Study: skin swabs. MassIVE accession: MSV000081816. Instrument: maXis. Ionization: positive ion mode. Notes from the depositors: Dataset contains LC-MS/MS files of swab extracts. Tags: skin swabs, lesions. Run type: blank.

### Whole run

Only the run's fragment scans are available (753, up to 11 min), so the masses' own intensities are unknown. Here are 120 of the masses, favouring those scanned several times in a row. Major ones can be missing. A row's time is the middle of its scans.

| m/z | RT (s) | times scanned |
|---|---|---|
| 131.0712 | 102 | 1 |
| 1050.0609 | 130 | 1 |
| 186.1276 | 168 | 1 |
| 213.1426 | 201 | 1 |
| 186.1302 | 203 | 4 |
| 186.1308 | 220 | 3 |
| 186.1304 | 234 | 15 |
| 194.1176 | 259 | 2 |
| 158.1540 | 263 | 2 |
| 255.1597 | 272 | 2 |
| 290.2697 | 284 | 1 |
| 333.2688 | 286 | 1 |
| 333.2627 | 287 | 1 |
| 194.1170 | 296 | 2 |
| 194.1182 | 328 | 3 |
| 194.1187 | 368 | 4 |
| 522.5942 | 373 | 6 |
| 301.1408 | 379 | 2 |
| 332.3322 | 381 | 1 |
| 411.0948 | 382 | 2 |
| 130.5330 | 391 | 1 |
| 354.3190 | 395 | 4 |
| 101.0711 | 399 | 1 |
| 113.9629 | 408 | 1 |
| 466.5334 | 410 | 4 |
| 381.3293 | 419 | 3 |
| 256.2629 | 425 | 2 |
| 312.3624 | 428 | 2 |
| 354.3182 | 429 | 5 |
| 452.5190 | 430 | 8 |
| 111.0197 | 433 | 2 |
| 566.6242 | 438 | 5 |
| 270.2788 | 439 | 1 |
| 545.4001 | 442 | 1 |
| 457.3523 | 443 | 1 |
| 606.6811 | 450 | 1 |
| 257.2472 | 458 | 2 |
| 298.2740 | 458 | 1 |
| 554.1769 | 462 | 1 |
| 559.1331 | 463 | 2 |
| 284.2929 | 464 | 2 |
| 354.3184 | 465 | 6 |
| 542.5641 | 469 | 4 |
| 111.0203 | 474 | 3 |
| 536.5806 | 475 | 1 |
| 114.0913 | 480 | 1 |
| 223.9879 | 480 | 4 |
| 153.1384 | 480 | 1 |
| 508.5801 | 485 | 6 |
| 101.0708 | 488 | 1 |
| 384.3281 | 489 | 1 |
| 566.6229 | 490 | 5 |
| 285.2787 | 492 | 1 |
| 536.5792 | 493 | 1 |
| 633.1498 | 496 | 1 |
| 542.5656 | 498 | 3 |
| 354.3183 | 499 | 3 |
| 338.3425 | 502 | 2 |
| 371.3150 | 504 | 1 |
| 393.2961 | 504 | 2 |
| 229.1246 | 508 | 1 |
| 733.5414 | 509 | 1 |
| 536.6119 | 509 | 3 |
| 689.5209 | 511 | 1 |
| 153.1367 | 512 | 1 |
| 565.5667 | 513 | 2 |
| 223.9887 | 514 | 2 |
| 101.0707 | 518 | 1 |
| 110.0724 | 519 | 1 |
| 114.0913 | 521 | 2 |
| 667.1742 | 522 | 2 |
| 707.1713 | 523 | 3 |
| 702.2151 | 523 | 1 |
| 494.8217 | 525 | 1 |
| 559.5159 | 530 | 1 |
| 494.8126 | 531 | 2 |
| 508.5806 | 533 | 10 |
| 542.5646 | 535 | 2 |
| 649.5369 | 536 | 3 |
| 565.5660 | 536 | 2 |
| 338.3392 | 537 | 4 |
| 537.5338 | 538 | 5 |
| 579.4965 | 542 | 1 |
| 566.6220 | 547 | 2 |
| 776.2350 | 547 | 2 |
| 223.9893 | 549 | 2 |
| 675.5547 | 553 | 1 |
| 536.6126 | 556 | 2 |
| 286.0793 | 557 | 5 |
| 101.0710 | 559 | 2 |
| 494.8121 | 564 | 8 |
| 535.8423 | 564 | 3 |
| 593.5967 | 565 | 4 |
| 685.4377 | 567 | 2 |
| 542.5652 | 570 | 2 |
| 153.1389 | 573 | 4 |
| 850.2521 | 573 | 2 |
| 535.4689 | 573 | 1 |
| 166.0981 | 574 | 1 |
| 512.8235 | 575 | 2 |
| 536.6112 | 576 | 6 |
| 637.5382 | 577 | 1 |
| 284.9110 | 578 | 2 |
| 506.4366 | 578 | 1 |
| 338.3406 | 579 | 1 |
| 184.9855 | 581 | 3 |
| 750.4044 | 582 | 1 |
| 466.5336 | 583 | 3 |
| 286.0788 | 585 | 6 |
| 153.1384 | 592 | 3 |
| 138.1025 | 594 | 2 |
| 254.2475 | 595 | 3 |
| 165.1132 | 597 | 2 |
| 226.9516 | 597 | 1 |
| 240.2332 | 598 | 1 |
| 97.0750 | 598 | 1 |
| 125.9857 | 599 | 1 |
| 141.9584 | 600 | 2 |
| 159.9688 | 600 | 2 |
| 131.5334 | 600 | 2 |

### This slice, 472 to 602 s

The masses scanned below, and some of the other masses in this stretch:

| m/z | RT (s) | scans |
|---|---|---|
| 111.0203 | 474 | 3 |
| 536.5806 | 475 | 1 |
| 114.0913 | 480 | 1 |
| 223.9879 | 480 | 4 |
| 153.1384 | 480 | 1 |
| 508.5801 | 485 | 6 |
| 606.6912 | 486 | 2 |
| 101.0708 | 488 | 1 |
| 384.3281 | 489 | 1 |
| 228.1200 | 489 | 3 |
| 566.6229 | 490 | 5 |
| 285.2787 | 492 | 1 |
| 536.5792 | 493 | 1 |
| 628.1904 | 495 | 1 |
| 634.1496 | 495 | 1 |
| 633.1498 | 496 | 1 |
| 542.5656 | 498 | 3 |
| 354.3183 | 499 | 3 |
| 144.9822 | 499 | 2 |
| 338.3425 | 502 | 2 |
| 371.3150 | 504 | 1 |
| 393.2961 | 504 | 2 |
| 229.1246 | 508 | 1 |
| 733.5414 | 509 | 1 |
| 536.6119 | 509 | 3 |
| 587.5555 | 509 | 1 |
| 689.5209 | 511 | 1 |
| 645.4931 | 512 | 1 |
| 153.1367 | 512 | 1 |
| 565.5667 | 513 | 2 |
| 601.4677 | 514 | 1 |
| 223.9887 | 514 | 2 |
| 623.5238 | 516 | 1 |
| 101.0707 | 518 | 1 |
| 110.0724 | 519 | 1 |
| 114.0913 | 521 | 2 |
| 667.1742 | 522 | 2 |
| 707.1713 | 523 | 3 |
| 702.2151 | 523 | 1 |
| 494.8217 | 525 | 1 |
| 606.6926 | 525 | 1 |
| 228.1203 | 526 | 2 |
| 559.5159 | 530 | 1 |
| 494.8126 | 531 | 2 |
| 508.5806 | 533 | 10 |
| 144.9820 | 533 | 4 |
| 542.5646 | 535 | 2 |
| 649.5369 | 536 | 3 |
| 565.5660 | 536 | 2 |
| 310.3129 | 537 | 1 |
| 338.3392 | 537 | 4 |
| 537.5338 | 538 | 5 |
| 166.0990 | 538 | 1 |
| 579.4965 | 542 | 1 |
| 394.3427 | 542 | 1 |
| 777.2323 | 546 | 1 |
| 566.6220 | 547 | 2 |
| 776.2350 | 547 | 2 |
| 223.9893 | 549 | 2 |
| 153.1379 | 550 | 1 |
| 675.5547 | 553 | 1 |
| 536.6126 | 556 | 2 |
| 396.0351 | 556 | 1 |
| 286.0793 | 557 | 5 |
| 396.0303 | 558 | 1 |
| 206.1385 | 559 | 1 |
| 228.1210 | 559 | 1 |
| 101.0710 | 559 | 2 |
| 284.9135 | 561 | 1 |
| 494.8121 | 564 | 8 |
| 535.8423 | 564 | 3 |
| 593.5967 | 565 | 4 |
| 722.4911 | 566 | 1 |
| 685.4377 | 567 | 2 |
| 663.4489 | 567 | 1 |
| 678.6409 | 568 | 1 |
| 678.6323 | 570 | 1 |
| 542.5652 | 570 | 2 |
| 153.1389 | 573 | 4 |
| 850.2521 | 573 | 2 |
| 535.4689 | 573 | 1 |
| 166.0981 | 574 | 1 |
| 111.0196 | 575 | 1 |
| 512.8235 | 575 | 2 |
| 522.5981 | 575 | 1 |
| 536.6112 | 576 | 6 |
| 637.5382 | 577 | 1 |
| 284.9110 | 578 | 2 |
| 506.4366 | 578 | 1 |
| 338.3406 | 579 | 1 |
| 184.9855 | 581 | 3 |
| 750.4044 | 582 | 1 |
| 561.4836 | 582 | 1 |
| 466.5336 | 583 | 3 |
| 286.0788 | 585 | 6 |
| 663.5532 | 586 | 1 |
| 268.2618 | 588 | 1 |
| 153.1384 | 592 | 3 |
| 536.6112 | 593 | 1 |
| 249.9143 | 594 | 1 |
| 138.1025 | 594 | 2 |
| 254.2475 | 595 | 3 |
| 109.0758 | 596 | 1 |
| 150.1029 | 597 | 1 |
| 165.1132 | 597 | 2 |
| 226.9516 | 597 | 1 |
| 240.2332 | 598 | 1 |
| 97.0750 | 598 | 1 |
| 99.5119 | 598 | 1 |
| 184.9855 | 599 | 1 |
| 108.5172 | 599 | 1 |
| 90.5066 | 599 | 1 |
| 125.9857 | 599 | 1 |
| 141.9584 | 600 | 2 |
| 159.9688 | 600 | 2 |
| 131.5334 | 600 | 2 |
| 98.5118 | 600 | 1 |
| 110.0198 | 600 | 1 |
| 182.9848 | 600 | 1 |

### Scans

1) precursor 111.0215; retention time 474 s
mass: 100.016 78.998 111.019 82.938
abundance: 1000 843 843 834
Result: Ion formula probably C2H8O3P+. This scan alone may not settle the call.

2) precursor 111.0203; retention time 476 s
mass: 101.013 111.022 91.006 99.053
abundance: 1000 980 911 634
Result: Ion formula probably C2H8O3P+. This scan alone may not settle the call.

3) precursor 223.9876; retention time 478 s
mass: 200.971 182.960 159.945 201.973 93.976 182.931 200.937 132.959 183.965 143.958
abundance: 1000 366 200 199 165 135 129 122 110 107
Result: Likely inorganic or metal-containing ion. This scan alone may not settle the call.

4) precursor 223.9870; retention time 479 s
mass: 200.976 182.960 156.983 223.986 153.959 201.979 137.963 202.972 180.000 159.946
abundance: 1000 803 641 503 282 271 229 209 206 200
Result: Likely inorganic or metal-containing ion. This scan alone may not settle the call.

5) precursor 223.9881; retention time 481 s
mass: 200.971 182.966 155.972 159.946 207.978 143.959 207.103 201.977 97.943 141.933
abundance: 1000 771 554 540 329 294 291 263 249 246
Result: Likely inorganic or metal-containing ion. This scan alone may not settle the call.

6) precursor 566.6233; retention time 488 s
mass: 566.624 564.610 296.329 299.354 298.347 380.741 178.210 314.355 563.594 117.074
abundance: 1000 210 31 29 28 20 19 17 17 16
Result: Formula candidates: C38H80NO+ 0.38.

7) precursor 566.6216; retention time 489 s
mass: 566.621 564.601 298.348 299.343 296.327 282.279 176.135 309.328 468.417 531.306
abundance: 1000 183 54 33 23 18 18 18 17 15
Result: Formula candidates: C38H80NO+ 0.35.

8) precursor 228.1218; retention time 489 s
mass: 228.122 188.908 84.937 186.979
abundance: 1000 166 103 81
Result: Ion formula C9H19NNaO4+; adduct and structure open. Another ion of the same compound would help confirm this.

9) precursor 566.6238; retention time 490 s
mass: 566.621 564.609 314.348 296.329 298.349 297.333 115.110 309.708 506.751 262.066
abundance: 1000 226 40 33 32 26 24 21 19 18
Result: Ion formula probably C38H80NO+.

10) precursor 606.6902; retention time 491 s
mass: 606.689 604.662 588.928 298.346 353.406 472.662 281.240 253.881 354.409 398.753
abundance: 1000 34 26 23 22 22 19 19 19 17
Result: Ion formula probably C42H88N+. This scan alone may not settle the call.

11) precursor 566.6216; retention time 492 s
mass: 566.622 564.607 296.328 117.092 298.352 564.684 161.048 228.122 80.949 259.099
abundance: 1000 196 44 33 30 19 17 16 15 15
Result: Formula candidates: C38H80NO+ 0.12.

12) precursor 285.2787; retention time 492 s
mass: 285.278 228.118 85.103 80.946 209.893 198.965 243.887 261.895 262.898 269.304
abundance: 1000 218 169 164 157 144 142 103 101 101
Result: Ion formula C18H37O2+; adduct and structure open. This scan alone may not settle the call.

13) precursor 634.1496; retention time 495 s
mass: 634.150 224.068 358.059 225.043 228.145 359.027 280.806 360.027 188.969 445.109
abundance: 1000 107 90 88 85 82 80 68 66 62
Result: Ion formula probably C27H30NaO16+. What was isolated is the M+1 isotope of that ion.

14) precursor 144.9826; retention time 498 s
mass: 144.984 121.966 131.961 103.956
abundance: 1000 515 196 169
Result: Ion formula C5H2N2NaS+; adduct and structure open. This scan alone may not settle the call.

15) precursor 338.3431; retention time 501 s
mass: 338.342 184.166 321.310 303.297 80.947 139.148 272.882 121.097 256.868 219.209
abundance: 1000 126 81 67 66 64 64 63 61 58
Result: Ion formula probably C22H44NO+. This scan alone may not settle the call.

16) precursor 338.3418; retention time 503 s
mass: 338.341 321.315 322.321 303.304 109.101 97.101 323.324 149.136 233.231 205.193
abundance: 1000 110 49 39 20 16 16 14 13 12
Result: Ion formula C22H44NO+; adduct and structure open.
Assigned peaks: m/z 97.101 C7H13+ | m/z 109.101 C8H13+ | m/z 303.304 C22H39+ loss of H2O + NH3 | m/z 321.315 C22H41O+ loss of NH3 | m/z 338.341 precursor

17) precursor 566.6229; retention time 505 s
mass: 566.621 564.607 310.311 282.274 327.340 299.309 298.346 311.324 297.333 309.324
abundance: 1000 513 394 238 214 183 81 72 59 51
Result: Ion formula probably C38H80NO+.

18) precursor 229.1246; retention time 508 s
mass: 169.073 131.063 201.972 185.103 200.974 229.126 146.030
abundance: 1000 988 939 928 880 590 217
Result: Ion formula probably C15H17O2+. May be an in-source fragment.

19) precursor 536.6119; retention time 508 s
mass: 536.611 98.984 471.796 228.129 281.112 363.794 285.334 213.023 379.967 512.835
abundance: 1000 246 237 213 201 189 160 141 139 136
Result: Ion formula probably C37H78N+. This scan alone may not settle the call. Some main peaks are unassigned, so the spectrum may be mixed.

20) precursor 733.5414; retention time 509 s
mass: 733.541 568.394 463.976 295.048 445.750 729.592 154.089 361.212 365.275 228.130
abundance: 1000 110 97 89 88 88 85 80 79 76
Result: Ion formula probably C38H78NaO11+. Another ion of the same compound would help confirm this.

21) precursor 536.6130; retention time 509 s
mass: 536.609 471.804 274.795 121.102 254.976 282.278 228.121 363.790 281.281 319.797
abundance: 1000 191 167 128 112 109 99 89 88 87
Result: Ion formula probably C37H78N+. This scan alone may not settle the call.

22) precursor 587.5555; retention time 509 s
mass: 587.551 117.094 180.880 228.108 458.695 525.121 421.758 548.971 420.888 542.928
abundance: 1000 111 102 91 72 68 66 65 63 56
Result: Ion formula C36H72N2NaO2+; adduct and structure open. Another ion of the same compound would help confirm this.

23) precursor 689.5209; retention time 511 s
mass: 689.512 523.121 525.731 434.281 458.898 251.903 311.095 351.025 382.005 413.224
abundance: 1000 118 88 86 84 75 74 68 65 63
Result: Ion formula probably C36H74NaO10+. Another ion of the same compound would help confirm this.

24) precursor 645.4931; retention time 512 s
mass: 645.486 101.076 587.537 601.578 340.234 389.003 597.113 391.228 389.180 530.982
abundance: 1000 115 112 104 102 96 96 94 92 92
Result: Ion formula probably C34H70NaO9+. Another ion of the same compound would help confirm this.

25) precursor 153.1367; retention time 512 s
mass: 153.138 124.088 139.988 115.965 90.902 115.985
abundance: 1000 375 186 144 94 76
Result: Ion formula probably C9H17N2+. This scan alone may not settle the call.

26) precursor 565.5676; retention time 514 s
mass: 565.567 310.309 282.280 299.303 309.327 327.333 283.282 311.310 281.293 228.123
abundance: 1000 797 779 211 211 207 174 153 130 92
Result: Likely N-[2-(hexadecanoylamino)ethyl]octadecanamide, CCCCCCCCCCCCCCCCCC(=O)NCCNC(=O)CCCCCCCCCCCCCCC or a close isomer (C36H72N2O2, [M+H]+).
Assigned peaks: m/z 281.293 C18H37N2+ | m/z 282.280 C18H36NO+ | m/z 299.303 C18H39N2O+ | m/z 309.327 C20H41N2+ | m/z 310.309 C20H40NO+ | m/z 327.333 C20H43N2O+ | m/z 565.567 precursor

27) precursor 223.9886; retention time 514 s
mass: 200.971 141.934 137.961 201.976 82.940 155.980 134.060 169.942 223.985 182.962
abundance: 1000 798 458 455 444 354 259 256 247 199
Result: Likely inorganic or metal-containing ion. This scan alone may not settle the call.

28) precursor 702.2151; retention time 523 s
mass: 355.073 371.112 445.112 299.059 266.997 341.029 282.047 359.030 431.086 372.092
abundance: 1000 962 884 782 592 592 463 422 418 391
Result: Likely siloxane background ion. This scan alone may not settle the call.

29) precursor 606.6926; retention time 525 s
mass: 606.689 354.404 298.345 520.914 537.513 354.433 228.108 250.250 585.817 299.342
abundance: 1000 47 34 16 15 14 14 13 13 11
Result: Ion formula probably C42H88N+. This scan alone may not settle the call.

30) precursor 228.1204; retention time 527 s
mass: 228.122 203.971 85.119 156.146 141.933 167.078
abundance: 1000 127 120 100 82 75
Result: Ion formula C9H19NNaO4+; adduct and structure open. Another ion of the same compound would help confirm this.

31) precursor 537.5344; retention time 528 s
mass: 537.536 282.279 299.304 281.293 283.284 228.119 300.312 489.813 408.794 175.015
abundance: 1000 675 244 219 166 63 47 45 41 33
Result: Tentatively N-[2-(hexadecanoylamino)ethyl]hexadecanamide, CCCCCCCCCCCCCCCC(=O)NCCNC(=O)CCCCCCCCCCCCCCC or a related isomer (C34H68N2O2, [M+H]+). Class: Fatty Acyls.
Assigned peaks: m/z 281.293 C18H37N2+ | m/z 282.279 C18H36NO+ | m/z 299.304 C18H39N2O+ | m/z 537.536 precursor

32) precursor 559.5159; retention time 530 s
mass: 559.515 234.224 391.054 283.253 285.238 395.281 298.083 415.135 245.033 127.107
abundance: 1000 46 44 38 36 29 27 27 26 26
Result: Ion formula C34H68N2NaO2+; adduct and structure open. Another ion of the same compound would help confirm this.

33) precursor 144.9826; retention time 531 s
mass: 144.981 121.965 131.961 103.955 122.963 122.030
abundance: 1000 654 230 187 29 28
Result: Reads as iron adduct ion (FeC3H7NO2+). This scan alone may not settle the call.

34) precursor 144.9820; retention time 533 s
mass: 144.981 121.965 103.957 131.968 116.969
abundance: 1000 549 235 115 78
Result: Reads as iron adduct ion (FeC3H7NO2+). This scan alone may not settle the call.

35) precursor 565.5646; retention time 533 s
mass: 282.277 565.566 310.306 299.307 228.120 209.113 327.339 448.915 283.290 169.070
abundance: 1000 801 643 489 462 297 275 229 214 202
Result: Tentatively N-[2-(hexadecanoylamino)ethyl]octadecanamide, CCCCCCCCCCCCCCCCCC(=O)NCCNC(=O)CCCCCCCCCCCCCCC or a related isomer (C36H72N2O2, [M+H]+). This scan alone may not settle the call.
Assigned peaks: m/z 282.277 C18H36NO+ | m/z 299.307 C18H39N2O+ | m/z 310.306 C20H40NO+ | m/z 327.339 C20H43N2O+ | m/z 565.566 precursor

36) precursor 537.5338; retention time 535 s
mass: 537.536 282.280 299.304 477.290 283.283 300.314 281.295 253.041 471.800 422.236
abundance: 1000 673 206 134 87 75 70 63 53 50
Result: Ion formula probably C34H69N2O2+.
Assigned peaks: m/z 281.295 C18H37N2+ | m/z 282.280 C18H36NO+ | m/z 299.304 C18H39N2O+ | m/z 537.536 precursor
Chance of each structure for C34H68N2O2 [M+H]+: N-[2-(hexadecanoylamino)ethyl]hexadecanamide, CCCCCCCCCCCCCCCC(=O)NCCNC(=O)CCCCCCCCCCCCCCC (0.29) | other (0.71)

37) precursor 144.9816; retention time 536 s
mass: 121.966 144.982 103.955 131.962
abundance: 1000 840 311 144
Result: Likely inorganic or metal-containing ion.

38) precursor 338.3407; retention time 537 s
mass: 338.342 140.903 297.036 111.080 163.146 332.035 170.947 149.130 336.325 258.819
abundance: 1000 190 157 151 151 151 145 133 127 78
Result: Ion formula probably C22H44NO+. This scan alone may not settle the call.

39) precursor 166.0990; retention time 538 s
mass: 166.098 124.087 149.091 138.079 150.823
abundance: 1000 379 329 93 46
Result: Ion formula probably C8H12N3O+. This scan alone may not settle the call.
Assigned peaks: m/z 124.087 C6H10N3+ loss of C2H2O | m/z 166.098 precursor

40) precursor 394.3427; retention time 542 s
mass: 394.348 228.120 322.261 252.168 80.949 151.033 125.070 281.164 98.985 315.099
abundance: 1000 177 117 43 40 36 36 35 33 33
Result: Ion formula probably C28H44N+. This scan alone may not settle the call.

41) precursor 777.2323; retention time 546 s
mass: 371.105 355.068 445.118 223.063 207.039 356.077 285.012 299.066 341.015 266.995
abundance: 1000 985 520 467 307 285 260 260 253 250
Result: Likely siloxane background ion.

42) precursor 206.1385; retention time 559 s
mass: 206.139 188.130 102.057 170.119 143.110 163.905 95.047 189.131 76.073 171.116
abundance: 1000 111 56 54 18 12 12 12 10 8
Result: Tentatively Dexpanthenol, CC(C)(CO)C(O)C(=O)NCCCO (C9H19NO4, [M+H]+). This scan alone may not settle the call.
Assigned peaks: m/z 95.047 C6H7O+ | m/z 170.119 C9H16NO2+ loss of 2 H2O | m/z 188.130 C9H18NO3+ loss of H2O | m/z 206.139 precursor
Chance of each structure for C9H19NO4 [M+H]+: Dexpanthenol, CC(C)(CO)C(O)C(=O)NCCCO (0.70) | CC(O)CNC(=O)C(O)C(C)(C)CO (in silico) (0.04) | other (0.26)

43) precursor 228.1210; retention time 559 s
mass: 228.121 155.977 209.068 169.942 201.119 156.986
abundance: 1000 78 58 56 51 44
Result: Ion formula C9H19NNaO4+; adduct and structure open. Another ion of the same compound would help confirm this.

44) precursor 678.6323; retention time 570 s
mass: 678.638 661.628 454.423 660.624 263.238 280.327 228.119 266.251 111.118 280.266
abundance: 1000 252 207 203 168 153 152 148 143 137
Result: Mass differences fit H2O to 660.624.

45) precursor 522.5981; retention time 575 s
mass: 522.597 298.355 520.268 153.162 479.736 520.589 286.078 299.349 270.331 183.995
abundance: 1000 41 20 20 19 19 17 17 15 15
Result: Ion formula probably C36H76N+. This scan alone may not settle the call.

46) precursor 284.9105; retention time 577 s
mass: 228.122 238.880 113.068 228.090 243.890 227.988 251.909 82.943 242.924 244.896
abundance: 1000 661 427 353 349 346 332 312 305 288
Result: Unassigned.

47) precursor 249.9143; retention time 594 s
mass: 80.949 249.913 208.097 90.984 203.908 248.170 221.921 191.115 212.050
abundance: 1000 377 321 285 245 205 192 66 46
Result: Mass differences fit CO to 221.921, CH2O2 to 203.908.

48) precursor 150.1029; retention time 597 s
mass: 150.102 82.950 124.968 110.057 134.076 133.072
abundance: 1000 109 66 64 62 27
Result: Ion formula probably C8H12N3+. This scan alone may not settle the call.

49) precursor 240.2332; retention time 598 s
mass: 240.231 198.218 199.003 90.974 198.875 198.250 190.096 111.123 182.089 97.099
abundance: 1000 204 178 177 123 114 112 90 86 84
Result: Ion formula probably C15H30NO+. This scan alone may not settle the call.

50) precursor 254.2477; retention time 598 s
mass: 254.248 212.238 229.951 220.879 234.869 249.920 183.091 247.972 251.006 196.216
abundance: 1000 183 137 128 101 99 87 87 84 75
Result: Ion formula probably C16H32NO+. This scan alone may not settle the call.

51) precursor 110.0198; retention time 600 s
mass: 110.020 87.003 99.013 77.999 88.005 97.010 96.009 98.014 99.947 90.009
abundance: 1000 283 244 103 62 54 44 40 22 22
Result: Likely inorganic or metal-containing ion.

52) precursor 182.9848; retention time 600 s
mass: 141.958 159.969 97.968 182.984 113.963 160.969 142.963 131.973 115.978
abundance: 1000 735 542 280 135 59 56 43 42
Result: Likely inorganic or metal-containing ion.

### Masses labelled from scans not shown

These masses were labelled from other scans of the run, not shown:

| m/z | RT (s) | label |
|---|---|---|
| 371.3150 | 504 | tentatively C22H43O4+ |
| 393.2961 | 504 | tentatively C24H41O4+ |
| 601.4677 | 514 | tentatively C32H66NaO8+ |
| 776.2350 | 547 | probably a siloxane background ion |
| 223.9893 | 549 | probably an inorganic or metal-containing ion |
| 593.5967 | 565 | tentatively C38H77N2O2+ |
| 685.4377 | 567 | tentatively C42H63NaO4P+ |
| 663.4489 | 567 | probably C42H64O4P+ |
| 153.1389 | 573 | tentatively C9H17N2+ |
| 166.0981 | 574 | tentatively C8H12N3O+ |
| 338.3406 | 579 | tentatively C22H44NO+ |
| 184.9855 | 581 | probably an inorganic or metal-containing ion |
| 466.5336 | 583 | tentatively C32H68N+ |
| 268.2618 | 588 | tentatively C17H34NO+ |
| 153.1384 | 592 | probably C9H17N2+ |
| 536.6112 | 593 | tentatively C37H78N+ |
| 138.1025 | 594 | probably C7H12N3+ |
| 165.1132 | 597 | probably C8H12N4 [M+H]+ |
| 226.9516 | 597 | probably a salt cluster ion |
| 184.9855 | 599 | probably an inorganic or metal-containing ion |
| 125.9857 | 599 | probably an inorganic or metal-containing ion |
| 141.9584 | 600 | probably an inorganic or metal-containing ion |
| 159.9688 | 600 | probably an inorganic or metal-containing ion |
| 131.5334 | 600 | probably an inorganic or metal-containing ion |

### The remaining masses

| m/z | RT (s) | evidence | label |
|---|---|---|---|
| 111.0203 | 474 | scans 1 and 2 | tentatively C2H8O3P+ |
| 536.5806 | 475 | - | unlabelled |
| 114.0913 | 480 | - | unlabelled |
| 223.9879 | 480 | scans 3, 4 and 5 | probably an inorganic or metal-containing ion |
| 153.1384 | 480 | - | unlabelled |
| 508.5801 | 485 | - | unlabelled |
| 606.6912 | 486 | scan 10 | tentatively C42H88N+ |
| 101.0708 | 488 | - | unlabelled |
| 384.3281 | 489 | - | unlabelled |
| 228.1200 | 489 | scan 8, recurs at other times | probably C9H19NNaO4+ (perhaps background, or a peak's tail) |
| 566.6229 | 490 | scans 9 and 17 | tentatively C38H80NO+ |
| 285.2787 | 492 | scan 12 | probably C18H37O2+ |
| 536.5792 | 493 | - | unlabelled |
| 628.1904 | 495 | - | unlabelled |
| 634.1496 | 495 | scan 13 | perhaps an isotope peak of C27H30NaO16+ |
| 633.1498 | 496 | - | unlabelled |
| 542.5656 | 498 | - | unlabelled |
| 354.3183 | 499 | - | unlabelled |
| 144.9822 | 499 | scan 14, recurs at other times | probably C5H2N2NaS+ (perhaps background, or a peak's tail) |
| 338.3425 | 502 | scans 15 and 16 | tentatively C22H44NO+ |
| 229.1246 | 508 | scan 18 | tentatively C15H17O2+ |
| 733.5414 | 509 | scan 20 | tentatively C38H78NaO11+ |
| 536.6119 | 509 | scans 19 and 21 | tentatively C37H78N+ (the spectrum may be mixed) |
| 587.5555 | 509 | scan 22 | probably C36H72N2NaO2+ |
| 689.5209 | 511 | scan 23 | tentatively C36H74NaO10+ |
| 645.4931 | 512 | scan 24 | tentatively C34H70NaO9+ |
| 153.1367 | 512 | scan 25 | tentatively C9H17N2+ |
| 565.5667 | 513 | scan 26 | likely N-[2-(hexadecanoylamino)ethyl]octadecanamide or an isomer, C36H72N2O2 [M+H]+, usually a lab contaminant |
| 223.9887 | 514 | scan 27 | probably an inorganic or metal-containing ion |
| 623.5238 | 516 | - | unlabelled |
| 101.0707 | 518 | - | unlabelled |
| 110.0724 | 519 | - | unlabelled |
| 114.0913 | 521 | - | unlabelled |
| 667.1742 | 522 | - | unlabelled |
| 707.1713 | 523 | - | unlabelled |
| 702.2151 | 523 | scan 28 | probably a siloxane background ion |
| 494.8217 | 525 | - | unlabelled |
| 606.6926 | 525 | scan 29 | tentatively C42H88N+ |
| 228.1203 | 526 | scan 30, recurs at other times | probably C9H19NNaO4+ (perhaps background, or a peak's tail) |
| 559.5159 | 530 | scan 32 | probably C34H68N2NaO2+ |
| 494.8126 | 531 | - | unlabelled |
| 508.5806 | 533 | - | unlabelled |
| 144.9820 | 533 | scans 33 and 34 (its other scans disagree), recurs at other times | probably an iron adduct ion (perhaps background, or a peak's tail) |
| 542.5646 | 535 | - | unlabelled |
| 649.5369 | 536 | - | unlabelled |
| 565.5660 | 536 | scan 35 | tentatively N-[2-(hexadecanoylamino)ethyl]octadecanamide or an isomer, C36H72N2O2 [M+H]+, usually a lab contaminant |
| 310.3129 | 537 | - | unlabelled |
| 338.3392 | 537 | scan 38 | tentatively C22H44NO+ |
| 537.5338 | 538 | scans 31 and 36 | tentatively N-[2-(hexadecanoylamino)ethyl]hexadecanamide or an isomer, C34H68N2O2 [M+H]+, usually a lab contaminant |
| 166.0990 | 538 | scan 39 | tentatively C8H12N3O+ |
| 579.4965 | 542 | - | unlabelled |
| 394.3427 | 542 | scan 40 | tentatively C28H44N+ |
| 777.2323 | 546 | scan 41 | probably a siloxane background ion |
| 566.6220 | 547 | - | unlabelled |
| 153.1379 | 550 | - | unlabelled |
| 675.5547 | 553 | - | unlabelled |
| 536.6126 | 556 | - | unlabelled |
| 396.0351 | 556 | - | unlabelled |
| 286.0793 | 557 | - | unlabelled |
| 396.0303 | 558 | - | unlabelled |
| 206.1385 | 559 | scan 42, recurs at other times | tentatively Dexpanthenol, C9H19NO4 [M+H]+ (perhaps background, or a peak's tail) |
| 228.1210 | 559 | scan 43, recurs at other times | probably C9H19NNaO4+ (perhaps background, or a peak's tail) |
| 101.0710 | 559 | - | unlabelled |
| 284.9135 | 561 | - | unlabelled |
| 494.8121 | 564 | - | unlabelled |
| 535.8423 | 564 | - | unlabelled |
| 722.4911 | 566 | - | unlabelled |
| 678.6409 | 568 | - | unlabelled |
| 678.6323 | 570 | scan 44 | unlabelled |
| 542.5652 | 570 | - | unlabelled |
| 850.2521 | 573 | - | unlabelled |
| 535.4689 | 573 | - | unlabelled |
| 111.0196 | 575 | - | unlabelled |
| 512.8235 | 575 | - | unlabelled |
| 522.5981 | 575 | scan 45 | tentatively C36H76N+ |
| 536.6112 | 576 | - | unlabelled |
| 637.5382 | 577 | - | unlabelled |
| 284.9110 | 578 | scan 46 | unlabelled |
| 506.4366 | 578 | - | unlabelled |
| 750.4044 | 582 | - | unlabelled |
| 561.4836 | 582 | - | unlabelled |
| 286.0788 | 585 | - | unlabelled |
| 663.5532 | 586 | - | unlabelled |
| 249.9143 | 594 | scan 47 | unlabelled |
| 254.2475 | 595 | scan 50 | tentatively C16H32NO+ |
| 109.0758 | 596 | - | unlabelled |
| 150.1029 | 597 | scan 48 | tentatively C8H12N3+ |
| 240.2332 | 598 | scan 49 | tentatively C15H30NO+ |
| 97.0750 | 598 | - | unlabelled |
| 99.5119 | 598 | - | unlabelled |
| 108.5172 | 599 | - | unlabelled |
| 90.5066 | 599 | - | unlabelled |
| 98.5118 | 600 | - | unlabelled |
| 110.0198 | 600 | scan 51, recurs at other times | probably an inorganic or metal-containing ion (perhaps background, or a peak's tail) |
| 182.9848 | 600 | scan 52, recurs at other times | probably an inorganic or metal-containing ion (perhaps background, or a peak's tail) |